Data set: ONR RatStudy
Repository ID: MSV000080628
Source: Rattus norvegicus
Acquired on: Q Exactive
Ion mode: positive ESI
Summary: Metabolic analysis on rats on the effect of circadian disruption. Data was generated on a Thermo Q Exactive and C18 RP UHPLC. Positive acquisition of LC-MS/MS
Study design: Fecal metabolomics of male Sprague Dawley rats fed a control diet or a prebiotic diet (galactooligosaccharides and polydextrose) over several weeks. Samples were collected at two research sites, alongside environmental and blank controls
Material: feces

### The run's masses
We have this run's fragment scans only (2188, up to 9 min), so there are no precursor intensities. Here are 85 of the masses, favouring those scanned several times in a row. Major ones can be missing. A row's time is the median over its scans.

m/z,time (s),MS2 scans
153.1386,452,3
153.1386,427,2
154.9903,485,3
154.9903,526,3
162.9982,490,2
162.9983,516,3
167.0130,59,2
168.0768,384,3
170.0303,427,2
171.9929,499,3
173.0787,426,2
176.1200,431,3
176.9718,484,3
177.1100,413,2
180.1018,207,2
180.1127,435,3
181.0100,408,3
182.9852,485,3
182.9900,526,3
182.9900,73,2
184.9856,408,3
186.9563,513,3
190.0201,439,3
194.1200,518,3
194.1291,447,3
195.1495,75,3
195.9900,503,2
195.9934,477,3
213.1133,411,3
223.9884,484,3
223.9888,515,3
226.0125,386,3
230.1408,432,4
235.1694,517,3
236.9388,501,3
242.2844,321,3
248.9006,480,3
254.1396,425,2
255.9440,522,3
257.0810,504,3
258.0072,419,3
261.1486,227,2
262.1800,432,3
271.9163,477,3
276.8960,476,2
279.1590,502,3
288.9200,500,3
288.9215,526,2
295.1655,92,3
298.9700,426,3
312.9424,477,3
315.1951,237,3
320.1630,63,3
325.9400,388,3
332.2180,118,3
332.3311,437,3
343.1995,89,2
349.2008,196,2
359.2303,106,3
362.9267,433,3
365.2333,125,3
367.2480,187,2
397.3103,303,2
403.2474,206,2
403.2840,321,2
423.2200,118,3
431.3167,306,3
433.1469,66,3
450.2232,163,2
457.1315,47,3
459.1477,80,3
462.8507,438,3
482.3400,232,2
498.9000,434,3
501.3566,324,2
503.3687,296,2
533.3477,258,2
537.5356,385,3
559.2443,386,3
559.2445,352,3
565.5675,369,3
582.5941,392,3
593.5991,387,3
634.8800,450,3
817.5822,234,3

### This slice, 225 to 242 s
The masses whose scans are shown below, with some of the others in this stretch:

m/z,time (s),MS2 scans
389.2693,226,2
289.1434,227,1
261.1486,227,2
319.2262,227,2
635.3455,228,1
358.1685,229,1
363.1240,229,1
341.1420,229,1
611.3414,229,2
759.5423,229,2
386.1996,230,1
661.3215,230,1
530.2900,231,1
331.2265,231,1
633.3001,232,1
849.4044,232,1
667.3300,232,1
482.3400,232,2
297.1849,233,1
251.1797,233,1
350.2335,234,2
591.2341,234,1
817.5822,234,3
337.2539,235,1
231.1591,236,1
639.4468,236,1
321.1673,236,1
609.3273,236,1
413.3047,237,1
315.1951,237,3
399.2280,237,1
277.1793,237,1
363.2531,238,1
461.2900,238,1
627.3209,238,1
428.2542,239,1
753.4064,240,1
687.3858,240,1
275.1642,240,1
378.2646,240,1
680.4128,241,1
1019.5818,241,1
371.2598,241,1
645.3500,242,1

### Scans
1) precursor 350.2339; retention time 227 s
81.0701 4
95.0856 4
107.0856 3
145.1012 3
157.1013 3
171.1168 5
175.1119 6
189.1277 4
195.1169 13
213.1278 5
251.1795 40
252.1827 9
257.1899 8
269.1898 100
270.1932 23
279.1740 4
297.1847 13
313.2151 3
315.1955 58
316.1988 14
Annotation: [M+NH4]+ of C20H28O4; a weak lead is CC(C)(O)c1ccc2c(c1)C(O)CC1C(C)(C(=O)O)CCCC21C or something close to it.
Structure candidates for C20H28O4 [M+NH4]+, most likely first: CC(C)(O)c1ccc2c(c1)C(O)CC1C(C)(C(=O)O)CCCC21C 28% | CC(CO)c1ccc2c(c1)C(O)CC1C(C)(C(=O)O)CCCC21C 12% | 1beta,7beta-Dihydroxydehydroabietic acid, CC(C)c1ccc2c(c1)C(O)CC1C(C)(C(=O)O)CCC(O)C21C 5% | CC(C)(O)c1ccc2c(c1)CCC1C(C)(C(=O)O)CCC(O)C21C 3% | CC(O)(CO)c1ccc2c(c1)CCC1C(C)(C(=O)O)CCCC21C 3% | none of these 49%
Peak assignments: 315.1955 C20H27O3+ (H2O + NH3 lost) | 297.1847 C20H25O2+ (2 H2O + NH3 lost) | 279.1740 C20H23O+ | 269.1898 C19H25O+ | 257.1899 C18H25O+ (C2H7NO3 lost) | 251.1795 C19H23+ | 189.1277 C13H17O+ | 175.1119 C12H15O+ | 171.1168 C13H15+ | 95.0856 C7H11+

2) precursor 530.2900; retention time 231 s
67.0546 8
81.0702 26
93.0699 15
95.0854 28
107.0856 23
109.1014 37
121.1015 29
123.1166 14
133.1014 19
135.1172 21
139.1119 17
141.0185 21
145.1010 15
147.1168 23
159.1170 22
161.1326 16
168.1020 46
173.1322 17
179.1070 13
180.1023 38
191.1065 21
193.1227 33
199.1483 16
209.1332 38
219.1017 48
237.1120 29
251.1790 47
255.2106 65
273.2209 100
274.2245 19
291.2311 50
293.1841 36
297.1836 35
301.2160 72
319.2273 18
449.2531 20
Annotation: Formula candidates: C33H40NO5+, score 0.56; C25H44N3O7S+, score 0.12; C26H45NO8P+, score 0.11. Under C33H40NO5+: fragment formulas: 319.2273 C20H31O3+, 301.2160 C20H29O2+, 297.1836 C20H25O2+, 291.2311 C19H31O2+, 273.2209 C19H29O+, 255.2106 C19H27+, 251.1790 C19H23+, 237.1120 C13H17O4+, 219.1017 C13H15O3+, 209.1332 C16H17+, 199.1483 C15H19+, 193.1227 C12H17O2+, 191.1065 C12H15O2+, 180.1023 C10H14NO2+, 179.1070 C11H15O2+, 173.1322 C13H17+, 168.1020 C9H14NO2+, 161.1326 C12H17+, 159.1170 C12H15+, 147.1168 C11H15+, 145.1010 C11H13+, 141.0185 C6H5O4+, 139.1119 C9H15O+, 135.1172 C10H15+, 133.1014 C10H13+, 123.1166 C9H15+, 121.1015 C9H13+, 109.1014 C8H13+, 107.0856 C8H11+, 95.0854 C7H11+, 93.0699 C7H9+, 81.0702 C6H9+, 67.0546 C5H7+.

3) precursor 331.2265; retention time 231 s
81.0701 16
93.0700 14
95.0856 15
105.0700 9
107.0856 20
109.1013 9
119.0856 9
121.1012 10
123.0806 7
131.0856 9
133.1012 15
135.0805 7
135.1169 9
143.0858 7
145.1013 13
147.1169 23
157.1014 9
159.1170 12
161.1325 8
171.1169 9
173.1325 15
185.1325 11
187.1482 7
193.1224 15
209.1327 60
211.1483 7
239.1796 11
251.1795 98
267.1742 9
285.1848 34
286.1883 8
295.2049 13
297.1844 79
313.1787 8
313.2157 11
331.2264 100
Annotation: Ion formula C21H31O3+; adduct and structure open.
Peak assignments: 331.2264 C21H31O3+ (precursor) | 313.2157 C21H29O2+ (H2O lost) | 297.1844 C20H25O2+ | 295.2049 C21H27O+ (2 H2O lost) | 285.1848 C19H25O2+ (C2H6O lost) | 267.1742 C19H23O+ | 251.1795 C19H23+ | 239.1796 C18H23+ (C3H8O3 lost) | 211.1483 C16H19+ | 193.1224 C12H17O2+ | 187.1482 C14H19+ | 185.1325 C14H17+ | 173.1325 C13H17+ | 171.1169 C13H15+ | 161.1325 C12H17+ | 159.1170 C12H15+ | 157.1014 C12H13+ | 147.1169 C11H15+ | 145.1013 C11H13+ | 143.0858 C11H11+ | 135.1169 C10H15+ | 135.0805 C9H11O+ | 133.1012 C10H13+ | 131.0856 C10H11+ | 123.0806 C8H11O+ | 121.1012 C9H13+ | 119.0856 C9H11+ | 109.1013 C8H13+ | 107.0856 C8H11+ | 105.0700 C8H9+ | 95.0856 C7H11+ | 93.0700 C7H9+ | 81.0701 C6H9+

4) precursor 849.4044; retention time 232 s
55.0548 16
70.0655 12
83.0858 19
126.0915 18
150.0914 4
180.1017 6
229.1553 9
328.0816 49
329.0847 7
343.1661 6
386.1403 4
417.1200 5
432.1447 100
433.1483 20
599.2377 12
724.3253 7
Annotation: Small ions: 83.0858 C6H11+, 70.0655 C4H8N+, 55.0548 C4H7+.

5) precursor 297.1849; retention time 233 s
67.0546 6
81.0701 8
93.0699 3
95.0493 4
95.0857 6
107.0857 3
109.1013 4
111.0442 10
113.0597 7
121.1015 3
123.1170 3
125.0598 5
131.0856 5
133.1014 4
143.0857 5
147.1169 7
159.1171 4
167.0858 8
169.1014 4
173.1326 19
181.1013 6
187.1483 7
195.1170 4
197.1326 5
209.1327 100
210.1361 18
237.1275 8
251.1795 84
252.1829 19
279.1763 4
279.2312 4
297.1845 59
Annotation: Comes out with scan 1, and the two masses fit one molecule, C20H28O4, as [M+NH4]+ there and [M+H-2H2O]+ here. So this ion is probably C20H25O2+.
Peak assignments: 297.1845 C20H25O2+ (precursor) | 251.1795 C19H23+ (CH2O2 lost) | 237.1275 C17H17O+ (C3H8O lost) | 209.1327 C16H17+ (C4H8O2 lost) | 197.1326 C15H17+ | 187.1483 C14H19+ | 181.1013 C14H13+ | 173.1326 C13H17+ | 167.0858 C13H11+ | 159.1171 C12H15+ | 147.1169 C11H15+ | 143.0857 C11H11+ | 133.1014 C10H13+ | 131.0856 C10H11+ | 125.0598 C7H9O2+ | 113.0597 C6H9O2+ | 111.0442 C6H7O2+ | 95.0857 C7H11+ | 95.0493 C6H7O+ | 81.0701 C6H9+ | 67.0546 C5H7+

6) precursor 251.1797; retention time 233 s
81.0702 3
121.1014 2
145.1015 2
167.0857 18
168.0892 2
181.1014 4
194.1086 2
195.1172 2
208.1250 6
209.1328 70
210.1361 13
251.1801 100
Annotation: Ion formula C19H23+; adduct and structure open.
Peak assignments: 251.1801 C19H23+ (precursor) | 209.1328 C16H17+ (C3H6 lost) | 181.1014 C14H13+ (C5H10 lost) | 167.0857 C13H11+ (C6H12 lost) | 81.0702 C6H9+

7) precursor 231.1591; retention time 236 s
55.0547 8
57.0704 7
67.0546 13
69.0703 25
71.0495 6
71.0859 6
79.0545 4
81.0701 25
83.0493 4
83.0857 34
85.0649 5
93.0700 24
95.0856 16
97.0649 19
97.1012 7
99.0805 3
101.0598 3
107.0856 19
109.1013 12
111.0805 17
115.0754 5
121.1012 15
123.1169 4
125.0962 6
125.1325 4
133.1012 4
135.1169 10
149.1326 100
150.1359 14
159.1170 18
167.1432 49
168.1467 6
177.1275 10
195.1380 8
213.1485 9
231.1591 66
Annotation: Ion formula C12H23O4+; adduct and structure open.
Peak assignments: 231.1591 C12H23O4+ (precursor) | 213.1485 C12H21O3+ (H2O lost) | 195.1380 C12H19O2+ (2 H2O lost) | 177.1275 C12H17O+ (3 H2O lost) | 167.1432 C11H19O+ (CH2O2 + H2O lost) | 159.1170 C12H15+ | 149.1326 C11H17+ | 135.1169 C10H15+ | 125.0962 C8H13O+ | 123.1169 C9H15+ | 121.1012 C9H13+ | 115.0754 C6H11O2+ | 111.0805 C7H11O+ | 109.1013 C8H13+ | 107.0856 C8H11+ | 97.1012 C7H13+ | 97.0649 C6H9O+ | 95.0856 C7H11+ | 93.0700 C7H9+ | 85.0649 C5H9O+ | 83.0857 C6H11+ | 81.0701 C6H9+ | 79.0545 C6H7+ | 71.0859 C5H11+ | 71.0495 C4H7O+ | 69.0703 C5H9+ | 67.0546 C5H7+ | 57.0704 C4H9+ | 55.0547 C4H7+

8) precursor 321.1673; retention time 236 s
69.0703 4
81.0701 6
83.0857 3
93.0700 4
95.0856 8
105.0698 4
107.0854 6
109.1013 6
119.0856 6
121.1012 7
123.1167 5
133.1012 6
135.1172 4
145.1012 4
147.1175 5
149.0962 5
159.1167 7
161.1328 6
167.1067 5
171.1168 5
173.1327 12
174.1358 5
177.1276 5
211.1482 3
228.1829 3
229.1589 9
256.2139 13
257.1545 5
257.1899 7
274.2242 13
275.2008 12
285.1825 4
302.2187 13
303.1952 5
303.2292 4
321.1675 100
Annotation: Ion formula probably C13H25N2O7+. This spectrum alone may not be enough to confirm it.
Peak assignments: 321.1675 C13H25N2O7+ (precursor) | 177.1276 C12H17O+ | 167.1067 C10H15O2+ | 161.1328 C12H17+ | 159.1167 C12H15+ | 149.0962 C10H13O+ | 147.1175 C11H15+ | 145.1012 C11H13+ | 135.1172 C10H15+ | 133.1012 C10H13+ | 123.1167 C9H15+ | 121.1012 C9H13+ | 119.0856 C9H11+ | 109.1013 C8H13+ | 107.0854 C8H11+ | 105.0698 C8H9+ | 95.0856 C7H11+ | 93.0700 C7H9+ | 83.0857 C6H11+ | 81.0701 C6H9+ | 69.0703 C5H9+

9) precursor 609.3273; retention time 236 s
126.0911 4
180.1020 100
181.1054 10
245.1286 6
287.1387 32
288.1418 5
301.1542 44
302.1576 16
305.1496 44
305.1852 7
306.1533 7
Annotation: Ion formula C33H45N4O7+; adduct and structure open.
Peak assignments: 305.1852 C17H25N2O3+ | 305.1496 C16H21N2O4+ | 301.1542 C17H21N2O3+ | 287.1387 C16H19N2O3+ | 245.1286 C14H17N2O2+ | 180.1020 C10H14NO2+

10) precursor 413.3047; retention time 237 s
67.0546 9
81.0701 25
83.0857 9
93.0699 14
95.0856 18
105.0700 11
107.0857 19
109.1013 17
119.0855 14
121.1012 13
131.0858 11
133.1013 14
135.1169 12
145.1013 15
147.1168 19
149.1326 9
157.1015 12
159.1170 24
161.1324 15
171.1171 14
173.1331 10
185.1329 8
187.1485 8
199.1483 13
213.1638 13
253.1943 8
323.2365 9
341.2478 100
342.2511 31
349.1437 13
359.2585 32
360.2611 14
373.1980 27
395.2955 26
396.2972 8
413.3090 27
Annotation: Ion formula C27H41O3+; adduct and structure open.
Structure candidates for C27H44O5 [M+H-2H2O]+, most likely first: CC(=CCCC(C)C1CCC2C3C(O)CC4CC(O)CCC4(C)C3CC(O)C12C)C(=O)O 12% | none of these 88%
Peak assignments: 413.3090 C27H41O3+ (precursor) | 395.2955 C27H39O2+ (H2O lost) | 359.2585 C23H35O3+ (C4H6 lost) | 341.2478 C23H33O2+ (C4H8O lost) | 323.2365 C23H31O+ (C4H10O2 lost) | 253.1943 C19H25+ | 213.1638 C16H21+ | 199.1483 C15H19+ | 187.1485 C14H19+ | 185.1329 C14H17+ | 173.1331 C13H17+ | 171.1171 C13H15+ | 161.1324 C12H17+ | 159.1170 C12H15+ | 157.1015 C12H13+ | 149.1326 C11H17+ | 147.1168 C11H15+ | 145.1013 C11H13+ | 135.1169 C10H15+ | 133.1013 C10H13+ | 131.0858 C10H11+ | 121.1012 C9H13+ | 119.0855 C9H11+ | 109.1013 C8H13+ | 107.0857 C8H11+ | 105.0700 C8H9+ | 95.0856 C7H11+ | 93.0699 C7H9+ | 83.0857 C6H11+ | 81.0701 C6H9+ | 67.0546 C5H7+

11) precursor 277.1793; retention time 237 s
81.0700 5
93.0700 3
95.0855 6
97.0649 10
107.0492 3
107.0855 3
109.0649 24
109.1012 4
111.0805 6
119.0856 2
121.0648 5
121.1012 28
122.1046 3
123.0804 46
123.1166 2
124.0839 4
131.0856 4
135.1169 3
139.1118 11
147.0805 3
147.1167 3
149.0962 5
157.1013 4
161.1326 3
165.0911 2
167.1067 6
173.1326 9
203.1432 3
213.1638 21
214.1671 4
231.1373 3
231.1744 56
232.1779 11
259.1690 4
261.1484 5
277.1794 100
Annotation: Ion formula C17H25O3+; adduct and structure open.
Peak assignments: 277.1794 C17H25O3+ (precursor) | 261.1484 C16H21O3+ (CH4 lost) | 259.1690 C17H23O2+ (H2O lost) | 231.1744 C16H23O+ (CH2O2 lost) | 231.1373 C15H19O2+ (C2H6O lost) | 213.1638 C16H21+ (CH2O2 + H2O lost) | 203.1432 C14H19O+ (C3H6O2 lost) | 173.1326 C13H17+ | 167.1067 C10H15O2+ | 161.1326 C12H17+ | 157.1013 C12H13+ | 149.0962 C10H13O+ | 147.1167 C11H15+ | 147.0805 C10H11O+ | 139.1118 C9H15O+ | 135.1169 C10H15+ | 131.0856 C10H11+ | 123.1166 C9H15+ | 123.0804 C8H11O+ | 121.1012 C9H13+ | 121.0648 C8H9O+ | 111.0805 C7H11O+ | 109.1012 C8H13+ | 109.0649 C7H9O+ | 107.0855 C8H11+ | 107.0492 C7H7O+ | 97.0649 C6H9O+ | 95.0855 C7H11+ | 93.0700 C7H9+ | 81.0700 C6H9+

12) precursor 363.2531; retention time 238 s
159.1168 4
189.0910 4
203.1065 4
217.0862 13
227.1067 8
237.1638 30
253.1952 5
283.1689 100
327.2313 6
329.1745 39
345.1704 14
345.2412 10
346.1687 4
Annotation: Ion C22H35O4+, likely [M+H]+ of C22H34O4; structure open.
Peak assignments: 345.2412 C22H33O3+ (H2O lost) | 327.2313 C22H31O2+ (2 H2O lost) | 283.1689 C19H23O2+ | 253.1952 C19H25+ | 189.0910 C12H13O2+ | 159.1168 C12H15+

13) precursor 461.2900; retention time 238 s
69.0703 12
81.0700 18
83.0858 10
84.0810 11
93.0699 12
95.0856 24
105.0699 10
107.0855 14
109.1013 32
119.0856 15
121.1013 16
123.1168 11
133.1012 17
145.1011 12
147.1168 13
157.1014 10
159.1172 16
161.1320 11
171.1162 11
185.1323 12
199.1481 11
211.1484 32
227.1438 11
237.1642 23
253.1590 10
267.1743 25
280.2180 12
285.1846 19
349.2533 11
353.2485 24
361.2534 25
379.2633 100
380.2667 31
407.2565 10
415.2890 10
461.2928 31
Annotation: Small ions: 171.1162 C13H15+, 161.1320 C12H17+, 159.1172 C12H15+, 157.1014 C12H13+, 147.1168 C11H15+, 145.1011 C11H13+, 133.1012 C10H13+, 123.1168 C9H15+, 121.1013 C9H13+, 119.0856 C9H11+, 109.1013 C8H13+, 107.0855 C8H11+, 105.0699 C8H9+, 95.0856 C7H11+, 93.0699 C7H9+, 84.0810 C5H10N+, 83.0858 C6H11+, 81.0700 C6H9+, 69.0703 C5H9+.

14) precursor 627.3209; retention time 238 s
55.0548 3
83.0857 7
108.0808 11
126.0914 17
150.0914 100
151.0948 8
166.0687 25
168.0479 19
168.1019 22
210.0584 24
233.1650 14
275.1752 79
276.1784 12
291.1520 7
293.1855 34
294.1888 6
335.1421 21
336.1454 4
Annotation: Ion formula probably C33H47N4O6S+.
Peak assignments: 293.1855 C16H25N2O3+ | 291.1520 C16H23N2OS+ | 275.1752 C16H23N2O2+ | 233.1650 C14H21N2O+ | 210.0584 C10H12NO2S+ | 168.1019 C9H14NO2+ | 168.0479 C8H10NOS+ | 166.0687 C9H12NS+ | 150.0914 C9H12NO+ | 126.0914 C7H12NO+ | 108.0808 C7H10N+ | 83.0857 C6H11+

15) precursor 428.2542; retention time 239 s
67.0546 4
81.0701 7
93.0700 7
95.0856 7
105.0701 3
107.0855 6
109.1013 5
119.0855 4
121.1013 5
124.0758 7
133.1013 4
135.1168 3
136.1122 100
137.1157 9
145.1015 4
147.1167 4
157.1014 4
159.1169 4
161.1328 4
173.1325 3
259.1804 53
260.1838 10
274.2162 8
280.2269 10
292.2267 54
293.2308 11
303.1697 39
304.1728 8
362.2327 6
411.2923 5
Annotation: Small ions: 136.1122 C9H14N+, 121.1013 C9H13+, 107.0855 C8H11+, 95.0856 C7H11+, 93.0700 C7H9+, 81.0701 C6H9+. Formula candidates: C24H34N3O4+, score 0.39.

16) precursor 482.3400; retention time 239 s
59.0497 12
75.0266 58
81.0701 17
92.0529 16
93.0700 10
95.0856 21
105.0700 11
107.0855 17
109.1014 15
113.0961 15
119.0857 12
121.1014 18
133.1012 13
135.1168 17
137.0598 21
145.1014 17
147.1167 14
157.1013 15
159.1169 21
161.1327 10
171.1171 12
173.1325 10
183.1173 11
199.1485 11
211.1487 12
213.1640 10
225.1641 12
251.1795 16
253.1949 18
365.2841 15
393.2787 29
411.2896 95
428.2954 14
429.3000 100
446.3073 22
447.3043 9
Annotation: Small ions: 173.1325 C13H17+, 171.1171 C13H15+, 161.1327 C12H17+, 159.1169 C12H15+, 157.1013 C12H13+, 147.1167 C11H15+, 145.1014 C11H13+, 135.1168 C10H15+, 133.1012 C10H13+, 121.1014 C9H13+, 119.0857 C9H11+, 109.1014 C8H13+, 107.0855 C8H11+, 105.0700 C8H9+, 95.0856 C7H11+, 93.0700 C7H9+, 81.0701 C6H9+, 59.0497 C3H7O+.

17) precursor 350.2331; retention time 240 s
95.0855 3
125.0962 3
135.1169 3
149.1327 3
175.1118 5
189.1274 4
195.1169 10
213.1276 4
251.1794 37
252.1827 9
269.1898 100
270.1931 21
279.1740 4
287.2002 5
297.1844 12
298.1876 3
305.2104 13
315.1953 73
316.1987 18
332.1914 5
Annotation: [M+NH4]+ of C20H28O4; a weak lead is CC(C)(O)c1ccc2c(c1)C(O)CC1C(C)(C(=O)O)CCCC21C or something close to it.
Structure candidates for C20H28O4 [M+NH4]+, most likely first: CC(C)(O)c1ccc2c(c1)C(O)CC1C(C)(C(=O)O)CCCC21C 28% | CC(CO)c1ccc2c(c1)C(O)CC1C(C)(C(=O)O)CCCC21C 12% | 1beta,7beta-Dihydroxydehydroabietic acid, CC(C)c1ccc2c(c1)C(O)CC1C(C)(C(=O)O)CCC(O)C21C 5% | CC(C)(O)c1ccc2c(c1)CCC1C(C)(C(=O)O)CCC(O)C21C 3% | CC(O)(CO)c1ccc2c(c1)CCC1C(C)(C(=O)O)CCCC21C 3% | none of these 49%
Peak assignments: 315.1953 C20H27O3+ (H2O + NH3 lost) | 305.2104 C19H29O3+ (CH3NO lost) | 297.1844 C20H25O2+ (2 H2O + NH3 lost) | 287.2002 C19H27O2+ (CH5NO2 lost) | 269.1898 C19H25O+ | 251.1794 C19H23+ | 189.1274 C13H17O+ | 175.1118 C12H15O+

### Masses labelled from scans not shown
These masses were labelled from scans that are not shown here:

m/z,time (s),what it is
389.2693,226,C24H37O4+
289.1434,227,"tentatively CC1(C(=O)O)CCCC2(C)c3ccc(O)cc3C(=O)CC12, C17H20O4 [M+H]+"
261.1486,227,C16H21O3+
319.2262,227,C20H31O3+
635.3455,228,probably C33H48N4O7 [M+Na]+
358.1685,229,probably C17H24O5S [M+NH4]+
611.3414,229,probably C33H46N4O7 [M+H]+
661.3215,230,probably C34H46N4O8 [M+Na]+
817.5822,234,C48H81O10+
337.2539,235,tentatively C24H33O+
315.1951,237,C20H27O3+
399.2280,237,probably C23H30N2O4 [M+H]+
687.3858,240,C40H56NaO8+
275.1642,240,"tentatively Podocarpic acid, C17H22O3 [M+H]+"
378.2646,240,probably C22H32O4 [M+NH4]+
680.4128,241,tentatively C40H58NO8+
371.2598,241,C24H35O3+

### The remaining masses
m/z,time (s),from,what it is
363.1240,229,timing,probably [M+Na]+ of the molecule that gives 358.1685 (C17H24O5S)
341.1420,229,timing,probably [M+H]+ of the molecule that gives 358.1685 (C17H24O5S)
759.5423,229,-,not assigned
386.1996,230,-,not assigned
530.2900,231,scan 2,not assigned
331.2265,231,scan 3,C21H31O3+
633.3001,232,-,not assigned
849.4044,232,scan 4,not assigned
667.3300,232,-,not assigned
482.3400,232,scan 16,not assigned
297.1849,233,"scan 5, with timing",probably [M+H-2H2O]+ of the molecule that gives 350.2335 (C20H28O4)
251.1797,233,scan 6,C19H23+
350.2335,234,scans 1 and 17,"tentatively CC(C)(O)c1ccc2c(c1)C(O)CC1C(C)(C(=O)O)CCCC21C or an isomer, C20H28O4 [M+NH4]+"
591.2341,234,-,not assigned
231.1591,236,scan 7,C12H23O4+
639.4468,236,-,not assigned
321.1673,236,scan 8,tentatively C13H25N2O7+
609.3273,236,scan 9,C33H45N4O7+
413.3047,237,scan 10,C27H41O3+
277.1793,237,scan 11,C17H25O3+
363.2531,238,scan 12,probably C22H34O4 [M+H]+
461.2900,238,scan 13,not assigned
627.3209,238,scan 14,tentatively C33H47N4O6S+
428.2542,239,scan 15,not assigned
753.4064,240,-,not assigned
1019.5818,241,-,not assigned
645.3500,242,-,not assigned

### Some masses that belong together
- At 229 s, 3 masses probably come from one molecule, C17H24O5S: 358.1685 [M+NH4]+, 341.1420 [M+H]+ and 363.1240 [M+Na]+.
- At 234 s, 2 masses probably come from one molecule, tentatively CC(C)(O)c1ccc2c(c1)C(O)CC1C(C)(C(=O)O)CCCC21C or an isomer (C20H28O4): 350.2335 [M+NH4]+ and 297.1849 [M+H-2H2O]+.